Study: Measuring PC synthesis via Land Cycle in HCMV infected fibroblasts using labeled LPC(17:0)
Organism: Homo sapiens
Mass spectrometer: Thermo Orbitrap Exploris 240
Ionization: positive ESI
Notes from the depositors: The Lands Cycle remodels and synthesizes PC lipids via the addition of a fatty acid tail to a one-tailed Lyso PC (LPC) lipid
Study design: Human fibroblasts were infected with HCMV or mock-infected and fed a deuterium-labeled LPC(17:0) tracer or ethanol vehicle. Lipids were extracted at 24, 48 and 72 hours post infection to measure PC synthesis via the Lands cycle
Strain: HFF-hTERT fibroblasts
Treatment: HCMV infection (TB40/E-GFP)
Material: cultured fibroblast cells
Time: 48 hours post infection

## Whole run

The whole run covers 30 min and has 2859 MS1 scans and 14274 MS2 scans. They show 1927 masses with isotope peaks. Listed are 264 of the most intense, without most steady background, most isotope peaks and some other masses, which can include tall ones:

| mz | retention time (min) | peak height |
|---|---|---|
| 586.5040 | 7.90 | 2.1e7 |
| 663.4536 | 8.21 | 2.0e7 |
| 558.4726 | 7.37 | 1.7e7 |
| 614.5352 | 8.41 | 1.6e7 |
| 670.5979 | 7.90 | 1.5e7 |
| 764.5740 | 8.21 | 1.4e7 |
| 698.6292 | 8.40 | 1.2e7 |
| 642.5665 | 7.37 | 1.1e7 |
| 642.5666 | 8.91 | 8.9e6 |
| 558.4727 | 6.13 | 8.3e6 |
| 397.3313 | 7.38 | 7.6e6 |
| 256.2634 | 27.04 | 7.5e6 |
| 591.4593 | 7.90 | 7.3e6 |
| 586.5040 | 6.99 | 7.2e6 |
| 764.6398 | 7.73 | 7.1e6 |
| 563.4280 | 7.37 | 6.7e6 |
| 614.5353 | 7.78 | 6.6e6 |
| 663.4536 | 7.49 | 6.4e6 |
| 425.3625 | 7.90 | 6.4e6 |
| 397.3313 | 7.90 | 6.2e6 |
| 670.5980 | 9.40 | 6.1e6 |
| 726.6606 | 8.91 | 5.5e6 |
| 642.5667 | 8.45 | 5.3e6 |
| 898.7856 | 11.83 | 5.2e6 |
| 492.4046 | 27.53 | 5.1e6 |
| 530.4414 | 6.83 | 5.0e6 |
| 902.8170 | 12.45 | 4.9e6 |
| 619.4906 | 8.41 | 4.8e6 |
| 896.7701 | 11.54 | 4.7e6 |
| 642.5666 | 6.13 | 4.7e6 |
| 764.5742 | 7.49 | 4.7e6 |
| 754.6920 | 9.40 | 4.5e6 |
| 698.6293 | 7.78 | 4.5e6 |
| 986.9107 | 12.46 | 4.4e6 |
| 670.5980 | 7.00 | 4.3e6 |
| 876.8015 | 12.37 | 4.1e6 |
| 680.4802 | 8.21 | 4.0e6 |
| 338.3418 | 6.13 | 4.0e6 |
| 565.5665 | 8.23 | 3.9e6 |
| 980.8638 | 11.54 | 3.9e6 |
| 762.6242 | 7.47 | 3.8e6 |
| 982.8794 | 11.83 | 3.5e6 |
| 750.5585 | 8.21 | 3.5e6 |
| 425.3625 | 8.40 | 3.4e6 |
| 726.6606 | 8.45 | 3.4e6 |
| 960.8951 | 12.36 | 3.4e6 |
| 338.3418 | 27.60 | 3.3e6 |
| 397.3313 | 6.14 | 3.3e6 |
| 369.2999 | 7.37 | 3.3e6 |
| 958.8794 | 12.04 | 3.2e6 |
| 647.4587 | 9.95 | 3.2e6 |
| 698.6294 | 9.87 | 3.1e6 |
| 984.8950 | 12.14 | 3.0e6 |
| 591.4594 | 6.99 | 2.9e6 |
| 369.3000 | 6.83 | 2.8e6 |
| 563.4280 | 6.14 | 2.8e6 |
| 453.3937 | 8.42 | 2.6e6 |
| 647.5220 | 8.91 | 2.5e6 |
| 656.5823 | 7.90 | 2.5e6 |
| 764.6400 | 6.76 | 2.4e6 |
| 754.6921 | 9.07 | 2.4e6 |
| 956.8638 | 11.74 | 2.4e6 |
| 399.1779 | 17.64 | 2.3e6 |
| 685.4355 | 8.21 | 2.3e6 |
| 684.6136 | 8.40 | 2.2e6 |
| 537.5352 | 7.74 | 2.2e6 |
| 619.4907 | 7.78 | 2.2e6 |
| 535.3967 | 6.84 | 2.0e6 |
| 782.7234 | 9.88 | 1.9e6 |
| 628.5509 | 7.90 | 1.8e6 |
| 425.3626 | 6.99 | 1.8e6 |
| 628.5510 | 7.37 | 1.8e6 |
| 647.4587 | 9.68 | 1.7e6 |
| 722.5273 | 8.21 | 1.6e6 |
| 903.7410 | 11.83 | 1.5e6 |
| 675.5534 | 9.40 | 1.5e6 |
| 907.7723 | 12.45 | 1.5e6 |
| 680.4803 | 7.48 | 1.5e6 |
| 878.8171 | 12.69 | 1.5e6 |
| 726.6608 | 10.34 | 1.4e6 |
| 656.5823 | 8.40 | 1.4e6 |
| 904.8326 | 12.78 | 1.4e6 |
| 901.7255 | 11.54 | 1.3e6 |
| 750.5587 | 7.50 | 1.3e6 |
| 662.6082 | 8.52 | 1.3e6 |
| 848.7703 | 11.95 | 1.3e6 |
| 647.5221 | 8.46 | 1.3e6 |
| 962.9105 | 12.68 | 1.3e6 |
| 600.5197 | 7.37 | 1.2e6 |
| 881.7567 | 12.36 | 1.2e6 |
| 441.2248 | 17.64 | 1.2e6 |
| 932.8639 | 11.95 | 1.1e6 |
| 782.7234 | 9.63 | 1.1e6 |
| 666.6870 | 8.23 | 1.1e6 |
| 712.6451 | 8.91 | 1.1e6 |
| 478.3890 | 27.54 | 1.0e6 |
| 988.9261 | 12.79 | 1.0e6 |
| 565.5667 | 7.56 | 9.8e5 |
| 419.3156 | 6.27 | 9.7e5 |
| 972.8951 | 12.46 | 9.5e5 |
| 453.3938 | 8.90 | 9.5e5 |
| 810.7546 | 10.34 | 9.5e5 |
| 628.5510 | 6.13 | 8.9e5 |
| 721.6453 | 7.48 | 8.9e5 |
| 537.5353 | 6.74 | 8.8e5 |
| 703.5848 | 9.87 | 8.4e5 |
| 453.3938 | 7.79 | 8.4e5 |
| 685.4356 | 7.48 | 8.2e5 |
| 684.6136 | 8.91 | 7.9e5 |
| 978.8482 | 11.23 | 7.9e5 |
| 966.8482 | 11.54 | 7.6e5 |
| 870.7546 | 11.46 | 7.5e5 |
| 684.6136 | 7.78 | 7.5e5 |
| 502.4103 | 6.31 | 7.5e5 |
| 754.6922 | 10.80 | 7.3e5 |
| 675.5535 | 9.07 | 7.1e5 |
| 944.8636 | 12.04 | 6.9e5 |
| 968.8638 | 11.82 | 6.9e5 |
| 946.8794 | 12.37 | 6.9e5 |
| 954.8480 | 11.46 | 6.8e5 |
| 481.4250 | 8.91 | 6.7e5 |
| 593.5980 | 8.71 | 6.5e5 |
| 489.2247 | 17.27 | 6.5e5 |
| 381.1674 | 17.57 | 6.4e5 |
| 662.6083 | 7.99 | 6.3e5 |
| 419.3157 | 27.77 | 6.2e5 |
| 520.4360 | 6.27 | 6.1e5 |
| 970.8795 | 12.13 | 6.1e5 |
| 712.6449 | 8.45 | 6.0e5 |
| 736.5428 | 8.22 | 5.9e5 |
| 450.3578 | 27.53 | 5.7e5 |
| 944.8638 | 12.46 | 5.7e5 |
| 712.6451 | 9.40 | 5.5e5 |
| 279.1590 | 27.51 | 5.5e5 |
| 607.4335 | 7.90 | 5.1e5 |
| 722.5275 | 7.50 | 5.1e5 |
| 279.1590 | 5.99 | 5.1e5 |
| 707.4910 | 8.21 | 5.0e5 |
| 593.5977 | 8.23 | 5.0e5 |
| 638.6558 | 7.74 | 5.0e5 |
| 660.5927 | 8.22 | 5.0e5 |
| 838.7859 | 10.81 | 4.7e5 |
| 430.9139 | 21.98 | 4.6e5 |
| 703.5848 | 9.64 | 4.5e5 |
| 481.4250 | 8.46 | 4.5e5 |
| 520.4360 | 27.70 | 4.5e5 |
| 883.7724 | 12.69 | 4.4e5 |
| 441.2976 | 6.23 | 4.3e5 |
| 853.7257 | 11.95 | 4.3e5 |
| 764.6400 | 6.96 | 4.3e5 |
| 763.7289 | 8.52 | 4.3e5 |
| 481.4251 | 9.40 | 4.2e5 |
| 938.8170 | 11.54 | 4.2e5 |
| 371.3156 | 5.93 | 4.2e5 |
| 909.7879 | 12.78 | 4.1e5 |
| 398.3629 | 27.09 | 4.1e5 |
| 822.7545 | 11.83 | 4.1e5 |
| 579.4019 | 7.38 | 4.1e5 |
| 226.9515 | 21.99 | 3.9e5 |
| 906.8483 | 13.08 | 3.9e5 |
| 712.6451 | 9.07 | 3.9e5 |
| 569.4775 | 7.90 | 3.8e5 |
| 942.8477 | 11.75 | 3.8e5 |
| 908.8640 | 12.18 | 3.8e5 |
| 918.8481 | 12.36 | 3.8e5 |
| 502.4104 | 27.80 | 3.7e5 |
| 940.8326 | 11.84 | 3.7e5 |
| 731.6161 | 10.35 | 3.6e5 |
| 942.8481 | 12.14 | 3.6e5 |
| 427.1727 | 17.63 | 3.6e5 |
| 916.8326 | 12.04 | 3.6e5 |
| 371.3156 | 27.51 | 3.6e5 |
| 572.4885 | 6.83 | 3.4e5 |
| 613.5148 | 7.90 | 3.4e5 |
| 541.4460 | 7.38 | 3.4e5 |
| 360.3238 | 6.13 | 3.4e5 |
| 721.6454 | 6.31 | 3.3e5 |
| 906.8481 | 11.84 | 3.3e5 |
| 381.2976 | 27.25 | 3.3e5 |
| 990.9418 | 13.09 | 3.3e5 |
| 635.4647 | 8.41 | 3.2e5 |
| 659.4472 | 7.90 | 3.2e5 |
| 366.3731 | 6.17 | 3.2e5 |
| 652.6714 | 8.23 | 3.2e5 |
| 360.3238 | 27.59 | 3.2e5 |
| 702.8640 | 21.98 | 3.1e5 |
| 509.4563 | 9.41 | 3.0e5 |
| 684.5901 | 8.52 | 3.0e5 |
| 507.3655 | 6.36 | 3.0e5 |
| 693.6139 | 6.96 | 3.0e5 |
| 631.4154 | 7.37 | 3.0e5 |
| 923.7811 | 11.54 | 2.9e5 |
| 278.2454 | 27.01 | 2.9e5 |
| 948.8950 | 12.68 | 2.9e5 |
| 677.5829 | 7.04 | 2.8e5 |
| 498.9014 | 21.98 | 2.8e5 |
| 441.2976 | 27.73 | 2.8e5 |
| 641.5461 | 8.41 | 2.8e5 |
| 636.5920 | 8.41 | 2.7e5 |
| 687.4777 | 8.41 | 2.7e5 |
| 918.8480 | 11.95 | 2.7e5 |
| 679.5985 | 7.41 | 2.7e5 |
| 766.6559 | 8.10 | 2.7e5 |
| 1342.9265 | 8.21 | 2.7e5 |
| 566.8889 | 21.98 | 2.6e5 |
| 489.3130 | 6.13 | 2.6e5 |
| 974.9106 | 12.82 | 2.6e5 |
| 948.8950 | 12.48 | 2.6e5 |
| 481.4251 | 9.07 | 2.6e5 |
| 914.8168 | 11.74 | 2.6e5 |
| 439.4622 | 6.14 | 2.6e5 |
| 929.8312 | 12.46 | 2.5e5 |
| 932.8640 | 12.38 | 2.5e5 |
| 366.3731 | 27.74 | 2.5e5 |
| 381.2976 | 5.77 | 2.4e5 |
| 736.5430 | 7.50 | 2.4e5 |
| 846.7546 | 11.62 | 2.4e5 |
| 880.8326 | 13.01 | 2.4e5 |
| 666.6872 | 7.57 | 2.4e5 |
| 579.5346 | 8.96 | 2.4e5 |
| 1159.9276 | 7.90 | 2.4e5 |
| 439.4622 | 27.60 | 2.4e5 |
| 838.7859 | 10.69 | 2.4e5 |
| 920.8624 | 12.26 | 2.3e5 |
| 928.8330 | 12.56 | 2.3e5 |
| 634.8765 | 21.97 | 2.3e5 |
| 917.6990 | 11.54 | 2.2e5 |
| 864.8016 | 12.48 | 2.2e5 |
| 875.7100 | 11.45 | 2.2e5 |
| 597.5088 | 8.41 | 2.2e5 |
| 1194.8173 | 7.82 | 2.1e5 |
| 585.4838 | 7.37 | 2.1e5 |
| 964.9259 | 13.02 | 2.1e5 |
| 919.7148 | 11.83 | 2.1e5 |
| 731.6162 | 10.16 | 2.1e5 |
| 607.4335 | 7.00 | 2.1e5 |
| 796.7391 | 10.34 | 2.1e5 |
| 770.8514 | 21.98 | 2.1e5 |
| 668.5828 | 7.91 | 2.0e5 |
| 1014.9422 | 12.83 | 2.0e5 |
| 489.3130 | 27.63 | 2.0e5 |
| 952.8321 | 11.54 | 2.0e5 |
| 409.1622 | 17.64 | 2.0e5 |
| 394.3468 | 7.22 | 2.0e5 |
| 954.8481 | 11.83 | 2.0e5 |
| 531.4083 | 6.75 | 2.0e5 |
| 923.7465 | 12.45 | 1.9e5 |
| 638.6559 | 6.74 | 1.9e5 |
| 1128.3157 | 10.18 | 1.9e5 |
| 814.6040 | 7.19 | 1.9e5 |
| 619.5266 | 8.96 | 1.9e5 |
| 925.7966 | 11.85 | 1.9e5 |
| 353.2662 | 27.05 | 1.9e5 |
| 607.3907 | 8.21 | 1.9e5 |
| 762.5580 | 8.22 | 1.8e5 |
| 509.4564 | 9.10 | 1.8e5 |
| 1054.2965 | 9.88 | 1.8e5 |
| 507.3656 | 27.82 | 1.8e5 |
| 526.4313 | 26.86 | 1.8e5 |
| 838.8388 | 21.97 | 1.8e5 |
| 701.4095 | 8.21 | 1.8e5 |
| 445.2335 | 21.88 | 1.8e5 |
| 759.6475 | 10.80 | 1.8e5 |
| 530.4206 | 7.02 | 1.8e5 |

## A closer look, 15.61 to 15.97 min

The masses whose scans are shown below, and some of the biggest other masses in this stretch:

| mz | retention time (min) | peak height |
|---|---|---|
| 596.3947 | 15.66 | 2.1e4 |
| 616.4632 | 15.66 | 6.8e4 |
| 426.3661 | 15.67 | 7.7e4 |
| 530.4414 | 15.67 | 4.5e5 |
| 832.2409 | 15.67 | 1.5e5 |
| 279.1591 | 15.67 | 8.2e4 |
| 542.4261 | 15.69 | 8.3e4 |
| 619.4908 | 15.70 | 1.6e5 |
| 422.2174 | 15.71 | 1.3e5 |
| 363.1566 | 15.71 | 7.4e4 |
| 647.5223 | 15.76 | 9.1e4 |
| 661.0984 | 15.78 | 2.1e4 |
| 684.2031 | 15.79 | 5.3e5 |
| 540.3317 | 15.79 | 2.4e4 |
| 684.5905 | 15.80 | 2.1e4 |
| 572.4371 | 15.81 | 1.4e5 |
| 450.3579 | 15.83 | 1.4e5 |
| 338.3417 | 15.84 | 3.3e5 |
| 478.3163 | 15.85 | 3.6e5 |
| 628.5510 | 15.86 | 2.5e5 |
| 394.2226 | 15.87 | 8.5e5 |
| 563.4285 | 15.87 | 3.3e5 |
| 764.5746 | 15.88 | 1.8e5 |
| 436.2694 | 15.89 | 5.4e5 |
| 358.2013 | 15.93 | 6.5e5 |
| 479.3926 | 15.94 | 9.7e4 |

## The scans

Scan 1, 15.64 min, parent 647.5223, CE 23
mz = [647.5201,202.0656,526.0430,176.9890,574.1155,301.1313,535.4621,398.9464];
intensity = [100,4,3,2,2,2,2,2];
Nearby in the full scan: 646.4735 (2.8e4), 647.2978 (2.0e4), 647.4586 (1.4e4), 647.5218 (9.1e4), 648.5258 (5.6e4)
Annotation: Best ion formula, uncertain: C38H72NaO6+. Another ion of the same compound would help confirm this.

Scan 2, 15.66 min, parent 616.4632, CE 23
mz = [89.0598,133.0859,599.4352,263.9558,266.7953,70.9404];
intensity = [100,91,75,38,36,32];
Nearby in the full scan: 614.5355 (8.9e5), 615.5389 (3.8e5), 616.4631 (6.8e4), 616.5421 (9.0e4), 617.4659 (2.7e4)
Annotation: Ion C30H66NO11+, likely [M+NH4]+ of C30H62O11; structure open. Estimated probability 0.75. The spectrum may be mixed.
Peak assignments: 89.0598: C4H9O2+; 133.0859: C6H13O3+; 599.4352: C30H63O11+
Possible structures for C30H62O11 [M+NH4]+ (probability): CCCCCCCCCCOCCOCCOCCOCCOCCOCCOCCOCCOCCOCCO (0.43); CCCCCCOCCOCCOCCOCCOCCOCCOCCOCCOCCOCCOCCCC (0.05); CCCCCCCCCCCCOOCCOCCOCCOCCOCCOCCOCCOCCOCCO (0.05); not listed (0.47)

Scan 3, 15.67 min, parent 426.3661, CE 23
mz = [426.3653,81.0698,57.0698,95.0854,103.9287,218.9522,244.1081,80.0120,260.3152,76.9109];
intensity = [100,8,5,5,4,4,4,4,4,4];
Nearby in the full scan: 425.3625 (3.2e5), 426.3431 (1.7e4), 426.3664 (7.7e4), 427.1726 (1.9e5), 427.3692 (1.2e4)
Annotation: Ion formula C26H49O4+; adduct and structure open. What was isolated is the M+1 isotope of that ion.

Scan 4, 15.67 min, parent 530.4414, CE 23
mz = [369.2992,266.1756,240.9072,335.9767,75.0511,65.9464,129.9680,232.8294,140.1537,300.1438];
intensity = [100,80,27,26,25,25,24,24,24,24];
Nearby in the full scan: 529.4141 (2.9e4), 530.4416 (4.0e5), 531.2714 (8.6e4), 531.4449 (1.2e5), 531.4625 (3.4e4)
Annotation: Best ion formula, uncertain: C30H60NO6+. Much of the strong signal is not assigned to this ion.

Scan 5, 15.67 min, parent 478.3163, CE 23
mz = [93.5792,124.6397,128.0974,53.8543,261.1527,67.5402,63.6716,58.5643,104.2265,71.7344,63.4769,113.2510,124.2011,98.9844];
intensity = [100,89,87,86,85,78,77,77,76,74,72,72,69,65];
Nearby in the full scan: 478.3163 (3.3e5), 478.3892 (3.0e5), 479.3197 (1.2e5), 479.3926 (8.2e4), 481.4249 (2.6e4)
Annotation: Best ion formula, uncertain: C27H44NO6+. A better scan would help confirm this. Much of the strong signal is not assigned to this ion.

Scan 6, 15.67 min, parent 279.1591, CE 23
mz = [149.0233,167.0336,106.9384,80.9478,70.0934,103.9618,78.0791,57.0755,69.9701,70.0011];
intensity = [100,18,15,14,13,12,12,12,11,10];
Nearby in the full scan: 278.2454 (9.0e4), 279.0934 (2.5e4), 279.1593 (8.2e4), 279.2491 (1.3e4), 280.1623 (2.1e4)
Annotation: Ion C16H23O4+, likely [M+H]+ of C16H22O4; structure open. A better scan would help confirm this. Estimated probability 0.73.
Peak assignments: 149.0233: C8H5O3+; 167.0336: C8H7O4+
Possible structures for C16H22O4 [M+H]+ (probability): Diisobutyl phthalate, CC(C)COC(=O)c1ccccc1C(=O)OCC(C)C (0.19); O=C1CCC2(CC1)OOC1(O2)C2CC3CC(C2)CC1C3 (0.04); not listed (0.77)

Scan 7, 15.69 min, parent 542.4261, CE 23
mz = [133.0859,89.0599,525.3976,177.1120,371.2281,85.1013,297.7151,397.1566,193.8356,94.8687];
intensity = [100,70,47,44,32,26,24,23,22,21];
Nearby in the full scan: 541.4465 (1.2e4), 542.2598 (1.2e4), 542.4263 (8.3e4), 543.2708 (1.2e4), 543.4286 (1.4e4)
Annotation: [M+NH4]+ of C27H56O9; a weak lead is CCCCCCCCCCCOCCOCCOCCOCCOCCOCCOCCOCCO or something close to it. Estimated probability 0.50. Class: Organooxygen compounds.
Peak assignments: 85.1013: C6H13+; 89.0599: C4H9O2+; 133.0859: C6H13O3+; 177.1120: C8H17O4+; 371.2281: C16H35O9+
Possible structures for C27H56O9 [M+NH4]+ (probability): CCCCCCCCCCCOCCOCCOCCOCCOCCOCCOCCOCCO (0.47); not listed (0.53)

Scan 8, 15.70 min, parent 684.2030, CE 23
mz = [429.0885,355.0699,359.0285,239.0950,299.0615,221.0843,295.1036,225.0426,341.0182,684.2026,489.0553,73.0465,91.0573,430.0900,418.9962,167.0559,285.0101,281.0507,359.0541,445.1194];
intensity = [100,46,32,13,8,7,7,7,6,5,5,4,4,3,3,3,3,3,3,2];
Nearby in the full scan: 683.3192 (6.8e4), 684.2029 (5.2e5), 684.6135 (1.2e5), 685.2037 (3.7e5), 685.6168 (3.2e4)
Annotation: Reads as siloxane background ion. Estimated probability 0.95.

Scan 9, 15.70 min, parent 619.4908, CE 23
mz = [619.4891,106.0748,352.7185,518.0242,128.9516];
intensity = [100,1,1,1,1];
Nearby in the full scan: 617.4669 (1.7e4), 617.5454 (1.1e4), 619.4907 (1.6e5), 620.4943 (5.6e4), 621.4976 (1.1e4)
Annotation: Best ion formula, uncertain: C36H68NaO6+. A better scan would help confirm this.

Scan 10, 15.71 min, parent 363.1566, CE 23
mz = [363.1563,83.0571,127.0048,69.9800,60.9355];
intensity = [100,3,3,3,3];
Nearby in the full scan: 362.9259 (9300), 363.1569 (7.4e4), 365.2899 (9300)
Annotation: Best ion formula, uncertain: C21H24NaO4+. Another ion of the same compound would help confirm this.

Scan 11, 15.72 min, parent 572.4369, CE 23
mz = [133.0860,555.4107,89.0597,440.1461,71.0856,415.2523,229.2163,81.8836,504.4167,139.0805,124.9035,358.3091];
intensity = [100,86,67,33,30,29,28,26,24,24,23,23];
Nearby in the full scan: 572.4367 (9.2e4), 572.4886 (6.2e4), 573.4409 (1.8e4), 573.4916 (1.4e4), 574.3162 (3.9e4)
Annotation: Best ion formula, uncertain: C28H62NO10+. Estimated probability 0.53.
Peak assignments: 71.0856: C5H11+; 89.0597: C4H9O2+; 133.0860: C6H13O3+; 229.2163: C14H29O2+; 555.4107: C28H59O10+

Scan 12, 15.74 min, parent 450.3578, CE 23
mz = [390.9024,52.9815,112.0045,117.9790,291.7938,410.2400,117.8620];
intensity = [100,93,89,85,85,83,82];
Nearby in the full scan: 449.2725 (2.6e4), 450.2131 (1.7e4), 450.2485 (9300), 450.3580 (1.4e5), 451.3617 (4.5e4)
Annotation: Best ion formula, uncertain: C27H48NO4+. A better scan would help confirm this. Much of the strong signal is not assigned to this ion.

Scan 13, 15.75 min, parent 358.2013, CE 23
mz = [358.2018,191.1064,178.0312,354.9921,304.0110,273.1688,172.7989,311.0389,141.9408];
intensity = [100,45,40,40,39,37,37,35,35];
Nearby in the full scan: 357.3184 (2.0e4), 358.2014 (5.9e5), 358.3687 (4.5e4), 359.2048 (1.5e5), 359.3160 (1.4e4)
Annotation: Best ion formula, uncertain: C21H28NO4+.

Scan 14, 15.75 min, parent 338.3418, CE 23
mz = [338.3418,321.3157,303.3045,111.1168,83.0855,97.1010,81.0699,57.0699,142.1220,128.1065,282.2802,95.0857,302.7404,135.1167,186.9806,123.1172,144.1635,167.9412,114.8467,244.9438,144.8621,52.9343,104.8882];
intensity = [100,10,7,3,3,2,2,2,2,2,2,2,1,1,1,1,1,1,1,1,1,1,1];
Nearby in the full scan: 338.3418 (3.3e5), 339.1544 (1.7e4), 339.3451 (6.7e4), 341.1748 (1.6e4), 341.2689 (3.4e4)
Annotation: Probably FA 22:1 amide, C22H43NO, as [M+H]+. Estimated probability 0.70.
Peak assignments: 57.0699: C4H9+; 81.0699: C6H9+; 83.0855: C6H11+; 95.0857: C7H11+; 97.1010: C7H13+; 111.1168: C8H15+; 123.1172: C9H15+; 128.1065: C7H14NO+; 135.1167: C10H15+; 142.1220: C8H16NO+; 303.3045: C22H39+; 321.3157: C22H41O+; 338.3418: C22H44NO+ precursor

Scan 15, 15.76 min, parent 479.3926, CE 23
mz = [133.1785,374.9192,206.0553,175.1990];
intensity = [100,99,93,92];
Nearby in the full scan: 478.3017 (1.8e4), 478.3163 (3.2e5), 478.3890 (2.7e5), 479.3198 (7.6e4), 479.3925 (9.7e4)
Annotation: Best ion formula, uncertain: C29H52NO4+. What was isolated is the M+1 isotope of that ion.

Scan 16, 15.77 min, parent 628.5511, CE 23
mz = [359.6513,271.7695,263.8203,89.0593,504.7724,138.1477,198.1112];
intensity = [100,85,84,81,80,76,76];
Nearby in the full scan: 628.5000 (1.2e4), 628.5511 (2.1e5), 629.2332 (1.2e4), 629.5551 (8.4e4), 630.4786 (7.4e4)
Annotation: Best ion formula, uncertain: C37H74NO6+. A better scan would help confirm this. Much of the strong signal is not assigned to this ion.

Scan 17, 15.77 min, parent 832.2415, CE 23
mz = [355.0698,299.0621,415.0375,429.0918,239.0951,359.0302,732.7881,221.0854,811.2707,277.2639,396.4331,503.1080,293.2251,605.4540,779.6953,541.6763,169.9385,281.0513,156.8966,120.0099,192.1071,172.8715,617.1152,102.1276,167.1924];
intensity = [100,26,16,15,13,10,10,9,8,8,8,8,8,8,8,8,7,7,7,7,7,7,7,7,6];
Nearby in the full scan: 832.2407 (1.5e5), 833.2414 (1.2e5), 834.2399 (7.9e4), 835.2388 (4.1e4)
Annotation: Reads as siloxane background ion. A better scan would help confirm this. Estimated probability 0.93.

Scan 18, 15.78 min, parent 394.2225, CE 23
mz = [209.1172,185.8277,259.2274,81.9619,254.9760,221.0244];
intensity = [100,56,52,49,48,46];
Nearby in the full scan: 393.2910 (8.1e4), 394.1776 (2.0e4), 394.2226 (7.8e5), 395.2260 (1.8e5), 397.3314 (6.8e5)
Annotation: Best ion formula, uncertain: C21H32NO6+. A better scan would help confirm this.

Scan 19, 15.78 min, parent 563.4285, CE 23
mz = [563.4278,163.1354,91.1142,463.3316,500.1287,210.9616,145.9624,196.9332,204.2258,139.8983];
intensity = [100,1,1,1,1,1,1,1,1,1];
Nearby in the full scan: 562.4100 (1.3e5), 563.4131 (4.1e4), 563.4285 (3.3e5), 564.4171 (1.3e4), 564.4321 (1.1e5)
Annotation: Best ion formula, uncertain: C32H60NaO6+. A better scan would help confirm this.

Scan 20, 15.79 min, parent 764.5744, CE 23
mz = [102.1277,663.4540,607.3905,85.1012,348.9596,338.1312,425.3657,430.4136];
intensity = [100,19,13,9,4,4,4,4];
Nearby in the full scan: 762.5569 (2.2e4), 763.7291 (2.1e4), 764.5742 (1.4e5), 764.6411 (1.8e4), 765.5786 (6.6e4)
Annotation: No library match. No confident formula.

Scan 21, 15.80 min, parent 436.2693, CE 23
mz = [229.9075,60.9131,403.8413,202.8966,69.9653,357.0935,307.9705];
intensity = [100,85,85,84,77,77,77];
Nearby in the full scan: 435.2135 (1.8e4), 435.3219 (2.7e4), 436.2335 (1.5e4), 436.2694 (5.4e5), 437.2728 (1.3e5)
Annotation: Best ion formula, uncertain: C24H38NO6+. A better scan would help confirm this. Much of the strong signal is not assigned to this ion.

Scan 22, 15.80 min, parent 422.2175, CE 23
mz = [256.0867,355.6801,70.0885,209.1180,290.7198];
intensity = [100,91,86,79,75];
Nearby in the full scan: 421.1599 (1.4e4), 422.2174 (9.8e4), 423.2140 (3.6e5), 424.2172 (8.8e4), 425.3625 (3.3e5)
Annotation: Best ion formula, uncertain: C22H32NO7+. A better scan would help confirm this. Much of the strong signal is not assigned to this ion.

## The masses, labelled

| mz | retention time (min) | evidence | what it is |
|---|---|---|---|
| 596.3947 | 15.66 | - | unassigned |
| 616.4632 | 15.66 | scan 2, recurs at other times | probably C30H62O11 [M+NH4]+ (the spectrum may be mixed) (perhaps background, or a peak's tail) |
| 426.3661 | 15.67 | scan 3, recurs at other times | perhaps an isotope peak of C26H49O4+ (perhaps background, or a peak's tail) |
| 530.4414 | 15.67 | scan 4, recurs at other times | tentatively C30H60NO6+ (the spectrum may be mixed) (perhaps background, or a peak's tail) |
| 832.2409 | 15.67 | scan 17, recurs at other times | probably a siloxane background ion (perhaps background, or a peak's tail) |
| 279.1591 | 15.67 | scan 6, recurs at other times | probably C16H22O4 [M+H]+ (perhaps background, or a peak's tail) |
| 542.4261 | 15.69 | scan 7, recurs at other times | tentatively CCCCCCCCCCCOCCOCCOCCOCCOCCOCCOCCOCCO or an isomer, C27H56O9 [M+NH4]+, usually a lab contaminant (perhaps background, or a peak's tail) |
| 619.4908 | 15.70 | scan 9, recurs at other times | tentatively C36H68NaO6+ (perhaps background, or a peak's tail) |
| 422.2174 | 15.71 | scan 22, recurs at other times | tentatively C22H32NO7+ (the spectrum may be mixed) (perhaps background, or a peak's tail) |
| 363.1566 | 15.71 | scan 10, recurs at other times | tentatively C21H24NaO4+ (perhaps background, or a peak's tail) |
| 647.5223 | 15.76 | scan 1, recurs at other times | tentatively C38H72NaO6+ (perhaps background, or a peak's tail) |
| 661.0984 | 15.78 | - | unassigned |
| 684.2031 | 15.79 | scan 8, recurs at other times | probably a siloxane background ion (perhaps background, or a peak's tail) |
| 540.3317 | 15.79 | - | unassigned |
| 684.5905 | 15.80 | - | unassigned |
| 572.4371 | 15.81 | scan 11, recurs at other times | tentatively C28H62NO10+ (perhaps background, or a peak's tail) |
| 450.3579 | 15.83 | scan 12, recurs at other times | tentatively C27H48NO4+ (the spectrum may be mixed) (perhaps background, or a peak's tail) |
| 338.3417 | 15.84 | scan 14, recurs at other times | likely FA 22:1 amide, C22H43NO [M+H]+, usually a lab contaminant (perhaps background, or a peak's tail) |
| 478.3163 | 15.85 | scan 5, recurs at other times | tentatively C27H44NO6+ (the spectrum may be mixed) (perhaps background, or a peak's tail) |
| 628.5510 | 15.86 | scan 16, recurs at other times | tentatively C37H74NO6+ (the spectrum may be mixed) (perhaps background, or a peak's tail) |
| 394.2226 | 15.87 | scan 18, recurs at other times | tentatively C21H32NO6+ (perhaps background, or a peak's tail) |
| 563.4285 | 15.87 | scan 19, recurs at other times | tentatively C32H60NaO6+ (perhaps background, or a peak's tail) |
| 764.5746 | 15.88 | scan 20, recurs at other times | unassigned (perhaps background, or a peak's tail) |
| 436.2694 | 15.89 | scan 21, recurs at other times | tentatively C24H38NO6+ (the spectrum may be mixed) (perhaps background, or a peak's tail) |
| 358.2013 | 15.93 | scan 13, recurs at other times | tentatively C21H28NO4+ (perhaps background, or a peak's tail) |
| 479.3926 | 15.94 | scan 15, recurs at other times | perhaps an isotope peak of C29H52NO4+ (perhaps background, or a peak's tail) |